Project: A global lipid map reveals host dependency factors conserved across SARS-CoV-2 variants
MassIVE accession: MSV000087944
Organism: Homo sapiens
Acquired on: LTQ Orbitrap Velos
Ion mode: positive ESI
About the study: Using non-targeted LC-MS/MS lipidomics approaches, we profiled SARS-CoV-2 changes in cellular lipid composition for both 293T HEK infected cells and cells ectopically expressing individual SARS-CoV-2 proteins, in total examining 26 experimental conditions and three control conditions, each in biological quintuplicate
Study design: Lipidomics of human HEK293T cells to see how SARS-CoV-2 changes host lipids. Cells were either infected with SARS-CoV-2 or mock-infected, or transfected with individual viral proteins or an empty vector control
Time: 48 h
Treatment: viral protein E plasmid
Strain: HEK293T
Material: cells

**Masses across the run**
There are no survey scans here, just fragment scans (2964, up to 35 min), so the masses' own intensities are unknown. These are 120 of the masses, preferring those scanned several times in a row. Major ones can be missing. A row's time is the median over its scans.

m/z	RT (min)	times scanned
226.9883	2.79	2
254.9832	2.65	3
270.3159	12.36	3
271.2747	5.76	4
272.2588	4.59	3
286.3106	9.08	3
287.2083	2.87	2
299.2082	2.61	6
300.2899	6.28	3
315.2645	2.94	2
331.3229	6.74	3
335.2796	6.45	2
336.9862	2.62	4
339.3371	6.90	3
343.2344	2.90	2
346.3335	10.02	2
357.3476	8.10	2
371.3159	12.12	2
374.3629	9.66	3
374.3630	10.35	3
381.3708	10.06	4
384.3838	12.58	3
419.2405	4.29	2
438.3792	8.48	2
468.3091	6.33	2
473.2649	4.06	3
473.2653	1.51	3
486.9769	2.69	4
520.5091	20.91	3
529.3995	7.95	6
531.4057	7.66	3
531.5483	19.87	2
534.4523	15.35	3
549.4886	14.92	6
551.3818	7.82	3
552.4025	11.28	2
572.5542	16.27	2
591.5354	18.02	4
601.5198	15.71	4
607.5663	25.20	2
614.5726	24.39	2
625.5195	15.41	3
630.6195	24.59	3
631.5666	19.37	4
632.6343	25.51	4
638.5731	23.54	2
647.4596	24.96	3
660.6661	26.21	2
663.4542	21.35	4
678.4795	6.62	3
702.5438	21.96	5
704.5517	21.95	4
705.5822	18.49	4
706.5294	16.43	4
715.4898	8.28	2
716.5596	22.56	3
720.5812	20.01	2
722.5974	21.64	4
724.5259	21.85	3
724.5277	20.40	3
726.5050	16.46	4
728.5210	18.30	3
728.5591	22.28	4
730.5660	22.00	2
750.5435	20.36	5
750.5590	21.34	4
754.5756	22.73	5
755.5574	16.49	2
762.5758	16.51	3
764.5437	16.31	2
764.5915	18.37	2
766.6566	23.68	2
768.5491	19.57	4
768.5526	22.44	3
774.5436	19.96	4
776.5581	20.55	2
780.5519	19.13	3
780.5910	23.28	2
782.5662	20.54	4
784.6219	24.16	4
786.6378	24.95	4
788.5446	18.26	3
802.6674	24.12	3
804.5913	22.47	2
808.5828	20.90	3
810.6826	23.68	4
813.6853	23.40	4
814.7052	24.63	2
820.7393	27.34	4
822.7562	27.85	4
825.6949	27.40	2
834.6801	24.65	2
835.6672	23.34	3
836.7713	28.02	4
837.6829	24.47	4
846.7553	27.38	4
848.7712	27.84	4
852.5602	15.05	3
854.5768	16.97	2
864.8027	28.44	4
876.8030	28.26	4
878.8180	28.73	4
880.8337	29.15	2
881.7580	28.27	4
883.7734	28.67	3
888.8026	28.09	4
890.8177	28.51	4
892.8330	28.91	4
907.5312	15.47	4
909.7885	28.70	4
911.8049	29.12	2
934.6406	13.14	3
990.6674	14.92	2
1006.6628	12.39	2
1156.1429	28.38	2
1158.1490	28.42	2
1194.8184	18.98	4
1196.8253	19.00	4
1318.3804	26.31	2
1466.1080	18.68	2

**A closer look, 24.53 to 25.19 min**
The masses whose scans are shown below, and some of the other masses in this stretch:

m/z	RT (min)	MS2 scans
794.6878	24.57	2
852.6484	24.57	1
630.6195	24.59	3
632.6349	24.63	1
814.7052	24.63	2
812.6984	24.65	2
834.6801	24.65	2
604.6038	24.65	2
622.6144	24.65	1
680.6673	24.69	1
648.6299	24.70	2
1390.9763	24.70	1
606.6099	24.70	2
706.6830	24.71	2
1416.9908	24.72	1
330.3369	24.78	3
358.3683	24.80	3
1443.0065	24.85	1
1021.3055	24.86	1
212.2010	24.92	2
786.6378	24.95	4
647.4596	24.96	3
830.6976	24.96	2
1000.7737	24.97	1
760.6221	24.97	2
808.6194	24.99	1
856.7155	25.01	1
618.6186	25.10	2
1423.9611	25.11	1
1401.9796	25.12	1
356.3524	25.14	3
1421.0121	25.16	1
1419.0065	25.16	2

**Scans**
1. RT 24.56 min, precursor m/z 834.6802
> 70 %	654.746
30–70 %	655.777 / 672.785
The ion is C48H93NNaO8+. This ion alone may not settle the call.

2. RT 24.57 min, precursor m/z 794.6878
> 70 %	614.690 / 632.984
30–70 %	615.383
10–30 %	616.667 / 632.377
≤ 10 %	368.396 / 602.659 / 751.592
The ion is C48H92NO7+. This scan alone may not settle the call. Some main peaks are unassigned, so the spectrum may be mixed.

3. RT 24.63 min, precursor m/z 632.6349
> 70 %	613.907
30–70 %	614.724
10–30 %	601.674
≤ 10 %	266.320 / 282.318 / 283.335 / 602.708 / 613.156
The ion is C42H82NO2+. This scan alone may not settle the call. Some main peaks are unassigned, so the spectrum may be mixed.

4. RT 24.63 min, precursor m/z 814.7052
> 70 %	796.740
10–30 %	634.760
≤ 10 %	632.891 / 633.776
The ion is C48H94NO8+. The selected precursor is its M+2 isotope peak.

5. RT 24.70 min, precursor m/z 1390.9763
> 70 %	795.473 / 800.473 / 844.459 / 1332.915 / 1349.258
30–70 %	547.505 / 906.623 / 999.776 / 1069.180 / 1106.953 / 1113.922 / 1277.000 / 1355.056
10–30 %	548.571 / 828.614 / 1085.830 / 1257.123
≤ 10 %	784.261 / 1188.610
Best ion formula, uncertain: C75H142NO17P2+.

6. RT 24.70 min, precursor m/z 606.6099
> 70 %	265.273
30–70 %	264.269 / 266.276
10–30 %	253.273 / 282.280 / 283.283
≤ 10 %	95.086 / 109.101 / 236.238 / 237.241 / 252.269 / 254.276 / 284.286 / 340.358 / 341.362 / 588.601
Best ion formula, uncertain: C40H78NO2+. The selected precursor is its M+2 isotope peak.

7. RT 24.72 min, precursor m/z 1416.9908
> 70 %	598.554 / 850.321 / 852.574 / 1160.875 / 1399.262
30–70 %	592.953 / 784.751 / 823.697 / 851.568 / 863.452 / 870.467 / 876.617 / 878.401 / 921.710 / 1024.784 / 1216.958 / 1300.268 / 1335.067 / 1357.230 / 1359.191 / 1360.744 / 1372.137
Best ion formula, uncertain: C77H144NO17P2+.

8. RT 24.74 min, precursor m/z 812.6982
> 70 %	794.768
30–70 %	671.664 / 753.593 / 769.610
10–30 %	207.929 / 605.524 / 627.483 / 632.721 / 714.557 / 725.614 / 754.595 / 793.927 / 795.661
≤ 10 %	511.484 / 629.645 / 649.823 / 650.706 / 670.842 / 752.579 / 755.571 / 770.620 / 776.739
Best ion formula, uncertain: C48H94NO8+. This scan alone may not settle the call. Some main peaks are unassigned, so the spectrum may be mixed.

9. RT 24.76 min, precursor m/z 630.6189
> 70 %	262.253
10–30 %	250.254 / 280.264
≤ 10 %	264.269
A weak lead: Cer 42:2;O2, C42H81NO3, [M+H-H2O]+.
Annotated peaks: 280.264 C18H34NO+ | 264.269 C18H34N+ | 262.253 C18H32N+ | 250.254 C17H32N+

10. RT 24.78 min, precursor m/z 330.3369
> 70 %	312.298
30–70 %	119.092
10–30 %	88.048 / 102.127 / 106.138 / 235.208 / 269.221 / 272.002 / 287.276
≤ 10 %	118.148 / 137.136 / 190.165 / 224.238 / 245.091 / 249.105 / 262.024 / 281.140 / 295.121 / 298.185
Best ion formula, uncertain: C20H44NO2+. Some main peaks are unassigned, so the spectrum may be mixed.

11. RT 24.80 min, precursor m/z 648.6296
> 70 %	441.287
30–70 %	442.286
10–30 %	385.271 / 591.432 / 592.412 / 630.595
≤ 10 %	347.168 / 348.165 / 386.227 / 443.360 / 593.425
The ion is C42H82NO3+. This scan alone may not settle the call. Some main peaks are unassigned, so the spectrum may be mixed.

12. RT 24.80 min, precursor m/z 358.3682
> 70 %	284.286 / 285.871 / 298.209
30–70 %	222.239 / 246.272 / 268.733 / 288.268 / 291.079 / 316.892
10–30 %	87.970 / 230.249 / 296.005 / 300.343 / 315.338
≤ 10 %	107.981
The ion is C22H48NO2+. Some main peaks are unassigned, so the spectrum may be mixed.

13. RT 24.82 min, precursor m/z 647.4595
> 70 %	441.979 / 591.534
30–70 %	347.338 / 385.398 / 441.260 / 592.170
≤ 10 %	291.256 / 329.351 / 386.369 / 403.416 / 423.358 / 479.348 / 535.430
The ion is C42H64O3P+. This scan alone may not settle the call. Some main peaks are unassigned, so the spectrum may be mixed.

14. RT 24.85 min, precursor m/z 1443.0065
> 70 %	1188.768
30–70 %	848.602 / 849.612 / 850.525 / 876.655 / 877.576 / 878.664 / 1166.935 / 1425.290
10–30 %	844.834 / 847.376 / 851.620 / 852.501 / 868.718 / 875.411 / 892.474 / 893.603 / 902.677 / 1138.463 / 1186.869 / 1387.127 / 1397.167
Best ion formula, uncertain: C79H146NO17P2+.

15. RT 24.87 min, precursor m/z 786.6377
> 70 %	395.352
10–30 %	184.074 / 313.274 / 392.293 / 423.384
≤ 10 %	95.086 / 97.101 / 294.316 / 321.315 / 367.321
A weak lead: PE O-40:2, C45H88NO7P, [M+H]+.
Annotated peaks: 423.384 C27H51O3+ | 395.352 C25H47O3+ | 392.293 C20H43NO4P+ | 367.321 C23H43O3+ | 321.315 C22H41O+ | 313.274 C19H37O3+ | 294.316 C20H40N+ | 184.074 C5H15NO4P+ | 97.101 C7H13+

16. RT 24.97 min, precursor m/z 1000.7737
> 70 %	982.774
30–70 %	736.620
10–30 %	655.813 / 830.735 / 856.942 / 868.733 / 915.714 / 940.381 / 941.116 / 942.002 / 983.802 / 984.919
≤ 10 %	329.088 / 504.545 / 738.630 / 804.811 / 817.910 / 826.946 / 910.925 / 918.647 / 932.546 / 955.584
Best ion formula, uncertain: C60H107NO8P+.

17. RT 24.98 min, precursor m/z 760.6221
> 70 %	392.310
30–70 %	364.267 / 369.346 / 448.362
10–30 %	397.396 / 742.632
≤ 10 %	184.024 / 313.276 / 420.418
Best ion formula, uncertain: C43H87NO7P+. This scan alone may not settle the call.

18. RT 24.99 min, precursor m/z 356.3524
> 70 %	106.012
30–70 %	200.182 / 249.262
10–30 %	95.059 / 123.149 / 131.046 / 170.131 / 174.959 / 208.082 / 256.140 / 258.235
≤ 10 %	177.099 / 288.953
Best ion formula, uncertain: C22H46NO2+. Some main peaks are unassigned, so the spectrum may be mixed.

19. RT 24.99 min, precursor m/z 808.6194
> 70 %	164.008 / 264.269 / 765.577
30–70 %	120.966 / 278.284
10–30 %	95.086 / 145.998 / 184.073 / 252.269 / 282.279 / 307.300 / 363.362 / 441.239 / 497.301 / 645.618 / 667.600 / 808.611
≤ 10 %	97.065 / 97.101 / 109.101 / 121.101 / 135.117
Comes out with scan 15, and the two masses fit one molecule, C45H88NO7P, as [M+H]+ there and [M+Na]+ here. From this scan alone: Best ion formula, uncertain: C47H87NO7P+. This scan alone may not settle the call.
Annotated peaks: 765.577 C45H82O7P+ | 645.618 C43H81O3+ | 363.362 C25H47O+ | 307.300 C21H39O+ | 282.279 C18H36NO+ | 278.284 C19H36N+ | 264.269 C18H34N+ | 252.269 C17H34N+ | 184.073 C5H15NO4P+ | 135.117 C10H15+ | 121.101 C9H13+ | 109.101 C8H13+ | 97.101 C7H13+ | 97.065 C6H9O+ | 95.086 C7H11+

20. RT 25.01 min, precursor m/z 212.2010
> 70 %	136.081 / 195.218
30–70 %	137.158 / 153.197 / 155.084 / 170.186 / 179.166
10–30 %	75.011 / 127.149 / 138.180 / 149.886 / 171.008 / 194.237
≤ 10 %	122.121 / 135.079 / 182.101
Best ion formula, uncertain: C13H26NO+. Some main peaks are unassigned, so the spectrum may be mixed.

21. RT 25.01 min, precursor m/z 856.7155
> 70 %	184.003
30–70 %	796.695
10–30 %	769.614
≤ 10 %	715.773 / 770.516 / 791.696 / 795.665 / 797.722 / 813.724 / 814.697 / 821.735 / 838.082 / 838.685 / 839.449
Best ion formula, uncertain: C50H99NO7P+. This scan alone may not settle the call.

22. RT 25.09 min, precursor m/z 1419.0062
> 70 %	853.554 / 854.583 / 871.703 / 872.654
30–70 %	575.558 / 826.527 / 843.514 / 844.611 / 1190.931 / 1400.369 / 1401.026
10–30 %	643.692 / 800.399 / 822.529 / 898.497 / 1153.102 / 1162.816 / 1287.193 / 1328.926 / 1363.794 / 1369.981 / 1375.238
Best ion formula, uncertain: C77H146NO17P2+. Some main peaks are unassigned, so the spectrum may be mixed.

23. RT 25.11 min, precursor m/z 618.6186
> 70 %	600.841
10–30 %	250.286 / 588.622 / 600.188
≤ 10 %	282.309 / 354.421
Best ion formula, uncertain: C41H80NO2+. This scan alone may not settle the call. Some main peaks are unassigned, so the spectrum may be mixed.

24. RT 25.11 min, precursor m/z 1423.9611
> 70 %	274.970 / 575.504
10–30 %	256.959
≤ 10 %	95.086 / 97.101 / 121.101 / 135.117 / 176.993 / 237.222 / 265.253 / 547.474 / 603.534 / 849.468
A weak lead: CL 68:4, C77H142O17P2, [M+Na]+.
Annotated peaks: 274.970 C3H10NaO9P2+ | 265.253 C18H33O+ | 256.959 C3H8NaO8P2+ | 237.222 C16H29O+ | 121.101 C9H13+ | 95.086 C7H11+

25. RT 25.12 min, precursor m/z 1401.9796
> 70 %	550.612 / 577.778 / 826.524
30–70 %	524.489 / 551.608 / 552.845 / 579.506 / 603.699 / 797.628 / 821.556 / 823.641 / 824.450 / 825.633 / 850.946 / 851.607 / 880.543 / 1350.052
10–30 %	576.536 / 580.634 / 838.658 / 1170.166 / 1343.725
Comes out with scan 24, and the two masses fit one molecule, C77H142O17P2, as [M+Na]+ there and [M+H]+ here. The ion is then C77H143O17P2+.

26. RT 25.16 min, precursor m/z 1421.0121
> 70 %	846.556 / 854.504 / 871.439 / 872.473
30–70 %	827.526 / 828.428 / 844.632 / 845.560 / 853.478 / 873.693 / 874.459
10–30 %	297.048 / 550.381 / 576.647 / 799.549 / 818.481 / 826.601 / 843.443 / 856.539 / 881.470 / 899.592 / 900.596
Best ion formula, uncertain: C77H146NO17P2+. The selected precursor is its M+2 isotope peak.

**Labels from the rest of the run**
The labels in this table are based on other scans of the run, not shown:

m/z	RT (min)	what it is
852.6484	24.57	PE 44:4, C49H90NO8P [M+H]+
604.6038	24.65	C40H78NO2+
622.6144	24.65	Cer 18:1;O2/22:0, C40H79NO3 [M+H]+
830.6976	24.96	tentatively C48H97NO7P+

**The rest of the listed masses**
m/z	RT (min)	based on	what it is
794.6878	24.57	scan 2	probably C48H92NO7+ (the spectrum may be mixed)
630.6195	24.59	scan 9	tentatively Cer 42:2;O2, C42H81NO3 [M+H-H2O]+
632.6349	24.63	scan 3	probably C42H82NO2+ (the spectrum may be mixed)
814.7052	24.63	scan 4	perhaps an isotope peak of C48H94NO8+
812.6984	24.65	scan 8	tentatively C48H94NO8+ (the spectrum may be mixed)
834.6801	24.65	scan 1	probably C48H93NNaO8+
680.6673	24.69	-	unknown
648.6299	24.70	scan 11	probably C42H82NO3+ (the spectrum may be mixed)
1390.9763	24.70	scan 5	tentatively C75H142NO17P2+
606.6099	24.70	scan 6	perhaps an isotope peak of C40H78NO2+
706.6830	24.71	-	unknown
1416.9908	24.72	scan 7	tentatively C77H144NO17P2+
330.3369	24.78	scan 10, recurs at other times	tentatively C20H44NO2+ (the spectrum may be mixed) (perhaps background, or a peak's tail)
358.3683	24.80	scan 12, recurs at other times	probably C22H48NO2+ (the spectrum may be mixed) (perhaps background, or a peak's tail)
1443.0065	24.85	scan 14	tentatively C79H146NO17P2+
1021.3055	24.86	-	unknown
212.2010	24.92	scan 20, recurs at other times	tentatively C13H26NO+ (the spectrum may be mixed) (perhaps background, or a peak's tail)
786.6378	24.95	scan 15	tentatively PE O-40:2, C45H88NO7P [M+H]+
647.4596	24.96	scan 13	probably C42H64O3P+ (the spectrum may be mixed)
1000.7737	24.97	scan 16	tentatively C60H107NO8P+
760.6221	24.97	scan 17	tentatively C43H87NO7P+
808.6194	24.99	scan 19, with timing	tentatively C47H87NO7P+, though it may just be [M+Na]+ of the molecule that gives 786.6378 (tentatively PE O-40:2)
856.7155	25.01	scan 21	tentatively C50H99NO7P+
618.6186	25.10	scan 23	tentatively C41H80NO2+ (the spectrum may be mixed)
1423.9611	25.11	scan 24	tentatively CL 68:4, C77H142O17P2 [M+Na]+
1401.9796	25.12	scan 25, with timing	probably [M+H]+ of the molecule that gives 1423.9611 (tentatively CL 68:4)
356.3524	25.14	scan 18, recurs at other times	tentatively C22H46NO2+ (the spectrum may be mixed) (perhaps background, or a peak's tail)
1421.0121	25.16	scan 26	perhaps an isotope peak of C77H146NO17P2+
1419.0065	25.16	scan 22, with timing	probably [M+NH4]+ of the molecule that gives 1423.9611 (tentatively CL 68:4)

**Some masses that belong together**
- At 25.11 min, 3 masses probably come from one molecule, tentatively CL 68:4 (C77H142O17P2): 1423.9611 [M+Na]+, 1401.9796 [M+H]+ and 1419.0065 [M+NH4]+.